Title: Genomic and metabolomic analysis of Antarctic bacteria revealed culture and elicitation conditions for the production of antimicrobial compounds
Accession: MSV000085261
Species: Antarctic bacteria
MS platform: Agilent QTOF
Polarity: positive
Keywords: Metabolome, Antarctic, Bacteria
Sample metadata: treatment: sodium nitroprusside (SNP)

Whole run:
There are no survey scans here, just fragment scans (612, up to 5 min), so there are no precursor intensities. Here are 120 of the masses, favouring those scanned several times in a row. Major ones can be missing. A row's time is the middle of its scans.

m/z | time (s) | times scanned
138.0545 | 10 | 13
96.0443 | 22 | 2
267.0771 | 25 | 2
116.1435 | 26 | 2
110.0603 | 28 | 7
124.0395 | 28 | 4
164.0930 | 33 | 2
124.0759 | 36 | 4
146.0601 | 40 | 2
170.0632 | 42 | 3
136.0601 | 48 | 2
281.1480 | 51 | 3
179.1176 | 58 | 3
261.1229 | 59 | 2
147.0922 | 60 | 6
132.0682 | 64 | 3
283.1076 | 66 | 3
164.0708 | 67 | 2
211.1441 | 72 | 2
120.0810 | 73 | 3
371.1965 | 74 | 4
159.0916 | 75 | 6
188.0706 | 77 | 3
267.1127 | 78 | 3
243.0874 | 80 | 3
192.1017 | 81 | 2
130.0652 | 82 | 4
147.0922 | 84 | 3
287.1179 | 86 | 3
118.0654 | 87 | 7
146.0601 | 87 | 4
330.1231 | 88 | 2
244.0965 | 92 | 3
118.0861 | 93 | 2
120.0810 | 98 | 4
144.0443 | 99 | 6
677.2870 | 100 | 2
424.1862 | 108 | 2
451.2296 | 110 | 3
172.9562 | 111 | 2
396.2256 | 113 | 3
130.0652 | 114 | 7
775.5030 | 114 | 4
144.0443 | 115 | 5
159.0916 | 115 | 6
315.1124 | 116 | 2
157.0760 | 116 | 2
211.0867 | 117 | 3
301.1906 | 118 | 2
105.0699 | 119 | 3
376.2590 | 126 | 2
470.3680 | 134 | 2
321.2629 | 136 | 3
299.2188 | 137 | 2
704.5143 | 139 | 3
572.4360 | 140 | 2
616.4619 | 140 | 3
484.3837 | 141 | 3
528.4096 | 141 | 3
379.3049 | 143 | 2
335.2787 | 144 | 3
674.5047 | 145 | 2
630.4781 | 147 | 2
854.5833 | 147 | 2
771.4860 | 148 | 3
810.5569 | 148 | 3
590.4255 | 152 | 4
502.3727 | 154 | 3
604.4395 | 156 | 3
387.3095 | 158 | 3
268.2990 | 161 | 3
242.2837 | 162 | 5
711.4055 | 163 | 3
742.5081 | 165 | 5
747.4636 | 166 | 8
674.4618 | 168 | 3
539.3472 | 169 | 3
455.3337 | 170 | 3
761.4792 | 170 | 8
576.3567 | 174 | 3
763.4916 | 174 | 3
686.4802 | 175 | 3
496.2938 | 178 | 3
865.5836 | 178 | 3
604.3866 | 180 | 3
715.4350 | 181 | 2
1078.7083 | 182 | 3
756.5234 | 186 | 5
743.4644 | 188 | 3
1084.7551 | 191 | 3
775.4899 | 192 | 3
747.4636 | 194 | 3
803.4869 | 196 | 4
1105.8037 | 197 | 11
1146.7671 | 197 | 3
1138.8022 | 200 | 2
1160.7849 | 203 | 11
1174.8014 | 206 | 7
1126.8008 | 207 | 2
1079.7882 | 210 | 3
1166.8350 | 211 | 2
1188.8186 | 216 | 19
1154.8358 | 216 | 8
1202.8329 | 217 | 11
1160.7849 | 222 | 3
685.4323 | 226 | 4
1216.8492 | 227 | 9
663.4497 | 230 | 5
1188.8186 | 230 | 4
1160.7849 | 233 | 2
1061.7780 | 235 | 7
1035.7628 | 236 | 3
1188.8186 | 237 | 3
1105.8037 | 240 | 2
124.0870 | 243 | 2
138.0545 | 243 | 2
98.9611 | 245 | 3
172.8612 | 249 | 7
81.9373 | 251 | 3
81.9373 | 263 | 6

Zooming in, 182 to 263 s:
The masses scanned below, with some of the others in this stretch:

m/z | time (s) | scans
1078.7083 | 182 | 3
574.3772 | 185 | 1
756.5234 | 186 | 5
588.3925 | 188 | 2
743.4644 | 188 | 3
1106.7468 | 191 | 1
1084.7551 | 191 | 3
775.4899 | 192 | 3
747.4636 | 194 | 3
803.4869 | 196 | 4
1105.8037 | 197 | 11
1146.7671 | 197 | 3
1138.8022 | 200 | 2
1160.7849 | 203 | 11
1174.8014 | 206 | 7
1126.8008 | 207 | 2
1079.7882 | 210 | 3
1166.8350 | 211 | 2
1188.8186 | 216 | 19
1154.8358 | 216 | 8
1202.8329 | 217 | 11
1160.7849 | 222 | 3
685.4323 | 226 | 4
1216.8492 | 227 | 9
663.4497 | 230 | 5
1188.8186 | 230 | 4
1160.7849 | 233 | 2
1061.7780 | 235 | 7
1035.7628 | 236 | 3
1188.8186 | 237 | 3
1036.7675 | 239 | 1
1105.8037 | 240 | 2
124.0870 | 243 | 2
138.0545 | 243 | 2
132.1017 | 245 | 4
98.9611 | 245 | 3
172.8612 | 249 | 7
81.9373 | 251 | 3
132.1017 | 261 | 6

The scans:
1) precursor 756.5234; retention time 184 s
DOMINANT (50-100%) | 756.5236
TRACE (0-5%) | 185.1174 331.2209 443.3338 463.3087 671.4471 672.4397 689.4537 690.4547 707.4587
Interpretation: Best ion formula, uncertain: C41H74NO11+. This scan alone may not settle the call. Estimated probability 0.80.
Annotated peaks: 185.1174 C10H17O3+; 443.3338 C25H47O6+; 671.4471 C40H63O8+; 672.4397 C39H62NO8+; 689.4537 C40H65O9+; 690.4547 C39H64NO9+; 756.5236 C41H74NO11+ precursor

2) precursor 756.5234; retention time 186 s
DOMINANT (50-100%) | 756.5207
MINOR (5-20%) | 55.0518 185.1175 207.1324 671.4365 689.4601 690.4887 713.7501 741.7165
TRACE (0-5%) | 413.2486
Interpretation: Best ion formula, uncertain: C41H74NO11+. This scan alone may not settle the call. Estimated probability 0.80.
Annotated peaks: 185.1175 C10H17O3+; 671.4365 C36H63O11+ (loss of C5H11N); 689.4601 C40H65O9+; 690.4887 C40H68NO8+; 756.5207 C41H74NO11+ precursor

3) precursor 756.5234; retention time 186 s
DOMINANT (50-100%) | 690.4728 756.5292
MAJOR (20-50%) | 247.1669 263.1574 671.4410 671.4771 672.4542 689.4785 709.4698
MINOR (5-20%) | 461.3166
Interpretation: Best ion formula, uncertain: C41H74NO11+. This scan alone may not settle the call. Estimated probability 0.80.
Annotated peaks: 247.1669 C16H23O2+; 671.4410 C36H63O11+ (loss of C5H11N); 671.4771 C37H67O10+ (loss of C4H7NO); 689.4785 C37H69O11+ (loss of C4H5N); 690.4728 C36H68NO11+ (loss of C5H6); 756.5292 C41H74NO11+ precursor

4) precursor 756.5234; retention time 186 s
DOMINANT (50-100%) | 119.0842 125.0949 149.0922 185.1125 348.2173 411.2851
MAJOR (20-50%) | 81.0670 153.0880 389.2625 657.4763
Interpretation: Best ion formula, uncertain: C41H74NO11+. This scan alone may not settle the call. Much of the strong signal is not assigned to this ion.

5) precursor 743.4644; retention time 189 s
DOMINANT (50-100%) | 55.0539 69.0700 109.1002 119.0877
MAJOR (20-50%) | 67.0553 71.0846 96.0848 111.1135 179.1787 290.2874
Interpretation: By mass alone: 71.0846 C5H11+, 69.0700 C5H9+, 67.0553 C5H7+, 55.0539 C4H7+. Formula: undetermined. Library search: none.

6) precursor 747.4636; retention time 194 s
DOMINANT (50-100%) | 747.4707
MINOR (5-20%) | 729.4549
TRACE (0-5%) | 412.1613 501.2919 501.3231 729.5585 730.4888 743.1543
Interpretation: The ion is C40H68NaO11+. This scan alone may not settle the call.

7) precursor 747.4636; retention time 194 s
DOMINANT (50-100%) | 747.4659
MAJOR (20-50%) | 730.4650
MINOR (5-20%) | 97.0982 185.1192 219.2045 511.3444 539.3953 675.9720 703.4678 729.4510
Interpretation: Likely formula C40H68O11 ([M+Na]+, ion C40H68NaO11+). This scan alone may not settle the call. Estimated probability 0.76.
Annotated peaks: 511.3444 C25H51O10+; 703.4678 C39H68NaO9+ (loss of CO2); 729.4510 C40H66NaO10+ (loss of H2O); 747.4659 C40H68NaO11+ precursor
Possible structures for C40H68O11 [M+Na]+ (probability): Nigericin, COC1CC(CC2CCC(C)C(C(C)C(=O)O)O2)OC2(OC(C)(C3CCC(C)(C4OC(C5OC(O)(CO)C(C)CC5C)CC4C)O3)CC2C)C1C (0.31); not listed (0.69)

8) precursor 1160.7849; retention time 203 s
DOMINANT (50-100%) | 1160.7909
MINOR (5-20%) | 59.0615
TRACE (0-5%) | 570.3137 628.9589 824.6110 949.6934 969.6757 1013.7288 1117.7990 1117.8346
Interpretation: By mass alone: 59.0615 C2H7N2+. Formula: undetermined. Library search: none.

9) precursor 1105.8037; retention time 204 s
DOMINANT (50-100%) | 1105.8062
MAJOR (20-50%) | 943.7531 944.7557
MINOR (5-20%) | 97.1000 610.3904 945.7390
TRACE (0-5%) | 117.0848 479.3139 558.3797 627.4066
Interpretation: Mass differences fit C6H10O5 to 943.7531. By mass alone: 97.1000 C7H13+. Formula: undetermined. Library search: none.

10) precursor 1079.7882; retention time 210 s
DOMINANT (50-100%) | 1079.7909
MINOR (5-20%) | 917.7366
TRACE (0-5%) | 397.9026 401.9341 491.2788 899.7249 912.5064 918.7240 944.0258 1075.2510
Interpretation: Mass differences fit C6H10O5 to 917.7366, C6H12O6 to 899.7249. Formula: undetermined. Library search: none.

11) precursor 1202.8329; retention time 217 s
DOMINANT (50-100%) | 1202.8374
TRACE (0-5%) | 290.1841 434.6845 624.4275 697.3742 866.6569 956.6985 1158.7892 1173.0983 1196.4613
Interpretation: Best ion formula, uncertain: C62H112N11O12+. Estimated probability 0.47.
Annotated peaks: 1158.7892 C59H104N11O12+ (loss of C3H8); 1202.8374 C62H112N11O12+ precursor

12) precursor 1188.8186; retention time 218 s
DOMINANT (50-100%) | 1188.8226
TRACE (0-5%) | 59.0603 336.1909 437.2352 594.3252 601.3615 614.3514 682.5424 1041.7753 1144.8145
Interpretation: By mass alone: 59.0603 C2H7N2+. Formula: undetermined. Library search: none.

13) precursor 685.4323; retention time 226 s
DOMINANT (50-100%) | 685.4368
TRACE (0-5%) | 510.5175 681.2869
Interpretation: The ion is C42H63NaO4P+. This ion alone may not settle the call.

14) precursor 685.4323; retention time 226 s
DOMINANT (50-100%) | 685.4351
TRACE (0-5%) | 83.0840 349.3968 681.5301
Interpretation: The ion is C42H63NaO4P+. This ion alone may not settle the call.

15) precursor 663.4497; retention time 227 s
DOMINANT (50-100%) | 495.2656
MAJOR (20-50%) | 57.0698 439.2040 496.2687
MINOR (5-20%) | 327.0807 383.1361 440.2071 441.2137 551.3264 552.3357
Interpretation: C42H63O4P, [M+H]+: Tris(2,4-di-tert-butylphenyl)phosphate or an isomer (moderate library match). CC(C)(C)c1ccc(OP(=O)(Oc2ccc(C(C)(C)C)cc2C(C)(C)C)Oc2ccc(C(C)(C)C)cc2C(C)(C)C)c(C(C)(C)C)c1. Compound class: Organic phosphoric acids and derivatives.
Annotated peaks: 383.1361 C22H24O4P+; 439.2040 C26H32O4P+; 441.2137 C26H34O4P+; 495.2656 C30H40O4P+; 551.3264 C34H48O4P+

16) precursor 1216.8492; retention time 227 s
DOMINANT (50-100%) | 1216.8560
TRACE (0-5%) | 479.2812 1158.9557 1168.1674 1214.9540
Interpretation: Best ion formula, uncertain: C63H114N11O12+. Estimated probability 0.52.
Possible structures for C63H113N11O12 [M+H]+ (probability): Alisporivir, CC=CCC(C)C(O)C1C(=O)NC(CC)C(=O)N(C)C(C)C(=O)N(CC)C(C(C)C)C(=O)NC(C(C)C)C(=O)N(C)C(CC(C)C)C(=O)NC(C)C(=O)NC(C)C(=O)N(C)C(CC(C)C)C(=O)N(C)C(CC(C)C)C(=O)N(C)C(C(C)C)C(=O)N1C (0.37); not listed (0.63)

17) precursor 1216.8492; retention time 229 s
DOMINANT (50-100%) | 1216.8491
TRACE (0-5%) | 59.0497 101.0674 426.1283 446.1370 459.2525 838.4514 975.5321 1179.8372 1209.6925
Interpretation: By mass alone: 59.0497 C3H7O+. Formula: undetermined. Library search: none.

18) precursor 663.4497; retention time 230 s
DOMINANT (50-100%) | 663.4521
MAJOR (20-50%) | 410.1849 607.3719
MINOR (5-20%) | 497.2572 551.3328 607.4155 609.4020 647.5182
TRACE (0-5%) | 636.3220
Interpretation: The ion is C42H64O4P+. This scan alone may not settle the call.

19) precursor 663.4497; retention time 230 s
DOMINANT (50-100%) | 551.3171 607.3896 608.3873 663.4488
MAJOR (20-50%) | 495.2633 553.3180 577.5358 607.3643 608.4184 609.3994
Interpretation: The ion is C42H64O4P+. This scan alone may not settle the call. Much of the strong signal is not assigned to this ion.

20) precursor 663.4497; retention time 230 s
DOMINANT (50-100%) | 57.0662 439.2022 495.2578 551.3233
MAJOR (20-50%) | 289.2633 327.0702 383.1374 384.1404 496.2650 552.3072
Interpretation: Likely formula C42H63O4P ([M+H]+, ion C42H64O4P+). Much of the strong signal is not assigned to this ion.

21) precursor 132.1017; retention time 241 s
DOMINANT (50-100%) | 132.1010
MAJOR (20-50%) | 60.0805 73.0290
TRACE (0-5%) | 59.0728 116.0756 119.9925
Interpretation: Likely formula C6H13NO2 ([M+H]+, ion C6H14NO2+). Estimated probability 0.76.
Annotated peaks: 60.0805 C3H10N+ (loss of C3H4O2); 73.0290 C3H5O2+ (loss of C3H9N); 132.1010 C6H14NO2+ precursor

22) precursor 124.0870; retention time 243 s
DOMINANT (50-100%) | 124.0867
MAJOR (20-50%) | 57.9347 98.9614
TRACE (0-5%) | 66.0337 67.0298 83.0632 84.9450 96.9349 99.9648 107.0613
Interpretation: Likely formula C6H9N3 ([M+H]+, ion C6H10N3+).

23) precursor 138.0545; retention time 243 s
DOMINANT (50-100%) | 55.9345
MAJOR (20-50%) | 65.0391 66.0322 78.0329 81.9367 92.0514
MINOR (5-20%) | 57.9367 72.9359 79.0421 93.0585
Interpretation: The ion is C7H8NO2+.

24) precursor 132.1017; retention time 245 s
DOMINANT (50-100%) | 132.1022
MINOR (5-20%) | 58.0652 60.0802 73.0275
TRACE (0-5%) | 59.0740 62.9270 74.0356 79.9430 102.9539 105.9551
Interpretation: [M+H]+ of C6H13NO2; a weak lead is Beta-alanine betaine, C[N+](C)(C)CCC(=O)[O-] or something close to it. Estimated probability 0.52.
Annotated peaks: 58.0652 C3H8N+ (loss of C3H6O2); 60.0802 C3H10N+ (loss of C3H4O2); 73.0275 C3H5O2+ (loss of C3H9N); 132.1022 C6H14NO2+ precursor
Possible structures for C6H13NO2 [M+H]+ (probability): Beta-alanine betaine, C[N+](C)(C)CCC(=O)[O-] (0.42); not listed (0.58)

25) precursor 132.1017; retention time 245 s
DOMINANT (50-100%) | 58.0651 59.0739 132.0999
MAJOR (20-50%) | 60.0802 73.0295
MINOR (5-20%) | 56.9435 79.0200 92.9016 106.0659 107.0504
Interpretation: Mass differences fit C3H9N to 73.0295. Formula candidates: C6H14NO2+, score 0.59. Under C6H14NO2+: fragment formulas: 73.0295 C3H5O2+, 58.0651 C3H8N+. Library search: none.

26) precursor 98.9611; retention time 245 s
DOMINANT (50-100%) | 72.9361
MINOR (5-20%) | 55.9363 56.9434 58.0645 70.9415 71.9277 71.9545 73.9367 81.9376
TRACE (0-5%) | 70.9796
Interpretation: Reads as inorganic or metal-containing ion. Estimated probability 0.80.

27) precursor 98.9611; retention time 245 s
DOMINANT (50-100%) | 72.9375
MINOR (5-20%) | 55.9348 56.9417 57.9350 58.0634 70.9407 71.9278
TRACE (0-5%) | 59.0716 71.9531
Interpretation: Reads as inorganic or metal-containing ion. Estimated probability 0.80.

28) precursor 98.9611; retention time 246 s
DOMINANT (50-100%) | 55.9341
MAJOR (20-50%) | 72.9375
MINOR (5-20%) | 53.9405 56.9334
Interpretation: Reads as inorganic or metal-containing ion. Estimated probability 0.80.

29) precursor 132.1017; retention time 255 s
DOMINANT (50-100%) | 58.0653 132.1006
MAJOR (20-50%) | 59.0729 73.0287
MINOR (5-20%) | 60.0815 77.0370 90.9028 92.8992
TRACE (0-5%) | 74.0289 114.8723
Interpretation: The ion is C6H14NO2+. Estimated probability 1.00. Likely class: Organonitrogen compounds.
Annotated peaks: 58.0653 C3H8N+ (loss of C3H6O2); 60.0815 C3H10N+ (loss of C3H4O2); 73.0287 C3H5O2+ (loss of C3H9N); 132.1006 C6H14NO2+ precursor
Possible structures for C6H13NO2 [M+H]+ (probability): Beta-alanine betaine, C[N+](C)(C)CCC(=O)[O-] (0.51); not listed (0.49)

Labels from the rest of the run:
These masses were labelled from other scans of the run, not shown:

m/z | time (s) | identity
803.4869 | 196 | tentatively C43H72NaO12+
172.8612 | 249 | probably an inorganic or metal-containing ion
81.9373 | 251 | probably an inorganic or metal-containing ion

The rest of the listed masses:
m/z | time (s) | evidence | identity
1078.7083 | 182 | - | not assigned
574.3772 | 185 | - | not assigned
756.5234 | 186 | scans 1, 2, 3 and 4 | tentatively C41H74NO11+
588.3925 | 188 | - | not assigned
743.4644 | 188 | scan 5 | not assigned
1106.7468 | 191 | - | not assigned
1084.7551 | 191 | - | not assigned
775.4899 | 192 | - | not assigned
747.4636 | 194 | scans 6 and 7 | probably C40H68O11 [M+Na]+
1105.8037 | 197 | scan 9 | not assigned
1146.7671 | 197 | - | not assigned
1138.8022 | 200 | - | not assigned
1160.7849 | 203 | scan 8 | not assigned
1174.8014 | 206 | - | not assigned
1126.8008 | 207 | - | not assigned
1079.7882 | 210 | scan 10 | not assigned
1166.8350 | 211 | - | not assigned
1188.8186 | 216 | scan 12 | not assigned
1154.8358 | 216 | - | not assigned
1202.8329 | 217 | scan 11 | tentatively C62H112N11O12+
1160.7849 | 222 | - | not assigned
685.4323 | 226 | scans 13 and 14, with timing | probably [M+Na]+ of the molecule that gives 663.4497 (tentatively Tris(2,4-di-tert-butylphenyl)phosphate or an isomer), usually a lab contaminant
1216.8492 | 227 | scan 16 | tentatively C63H114N11O12+
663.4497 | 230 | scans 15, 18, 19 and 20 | tentatively Tris(2,4-di-tert-butylphenyl)phosphate or an isomer, C42H63O4P [M+H]+, usually a lab contaminant
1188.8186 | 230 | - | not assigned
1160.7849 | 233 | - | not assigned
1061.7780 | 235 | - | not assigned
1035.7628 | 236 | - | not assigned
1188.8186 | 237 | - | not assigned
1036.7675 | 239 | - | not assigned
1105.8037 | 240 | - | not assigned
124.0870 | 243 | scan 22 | probably C6H9N3 [M+H]+
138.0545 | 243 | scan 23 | probably C7H8NO2+
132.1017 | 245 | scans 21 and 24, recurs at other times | tentatively Beta-alanine betaine or an isomer, C6H13NO2 [M+H]+ (perhaps background, or a peak's tail)
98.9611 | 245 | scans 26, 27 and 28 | probably an inorganic or metal-containing ion
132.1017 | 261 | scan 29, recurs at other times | C6H14NO2+ (perhaps background, or a peak's tail)

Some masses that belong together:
- At 230 s, 2 masses probably come from one molecule, tentatively Tris(2,4-di-tert-butylphenyl)phosphate or an isomer (C42H63O4P), usually a lab contaminant: 663.4497 [M+H]+ and 685.4323 [M+Na]+.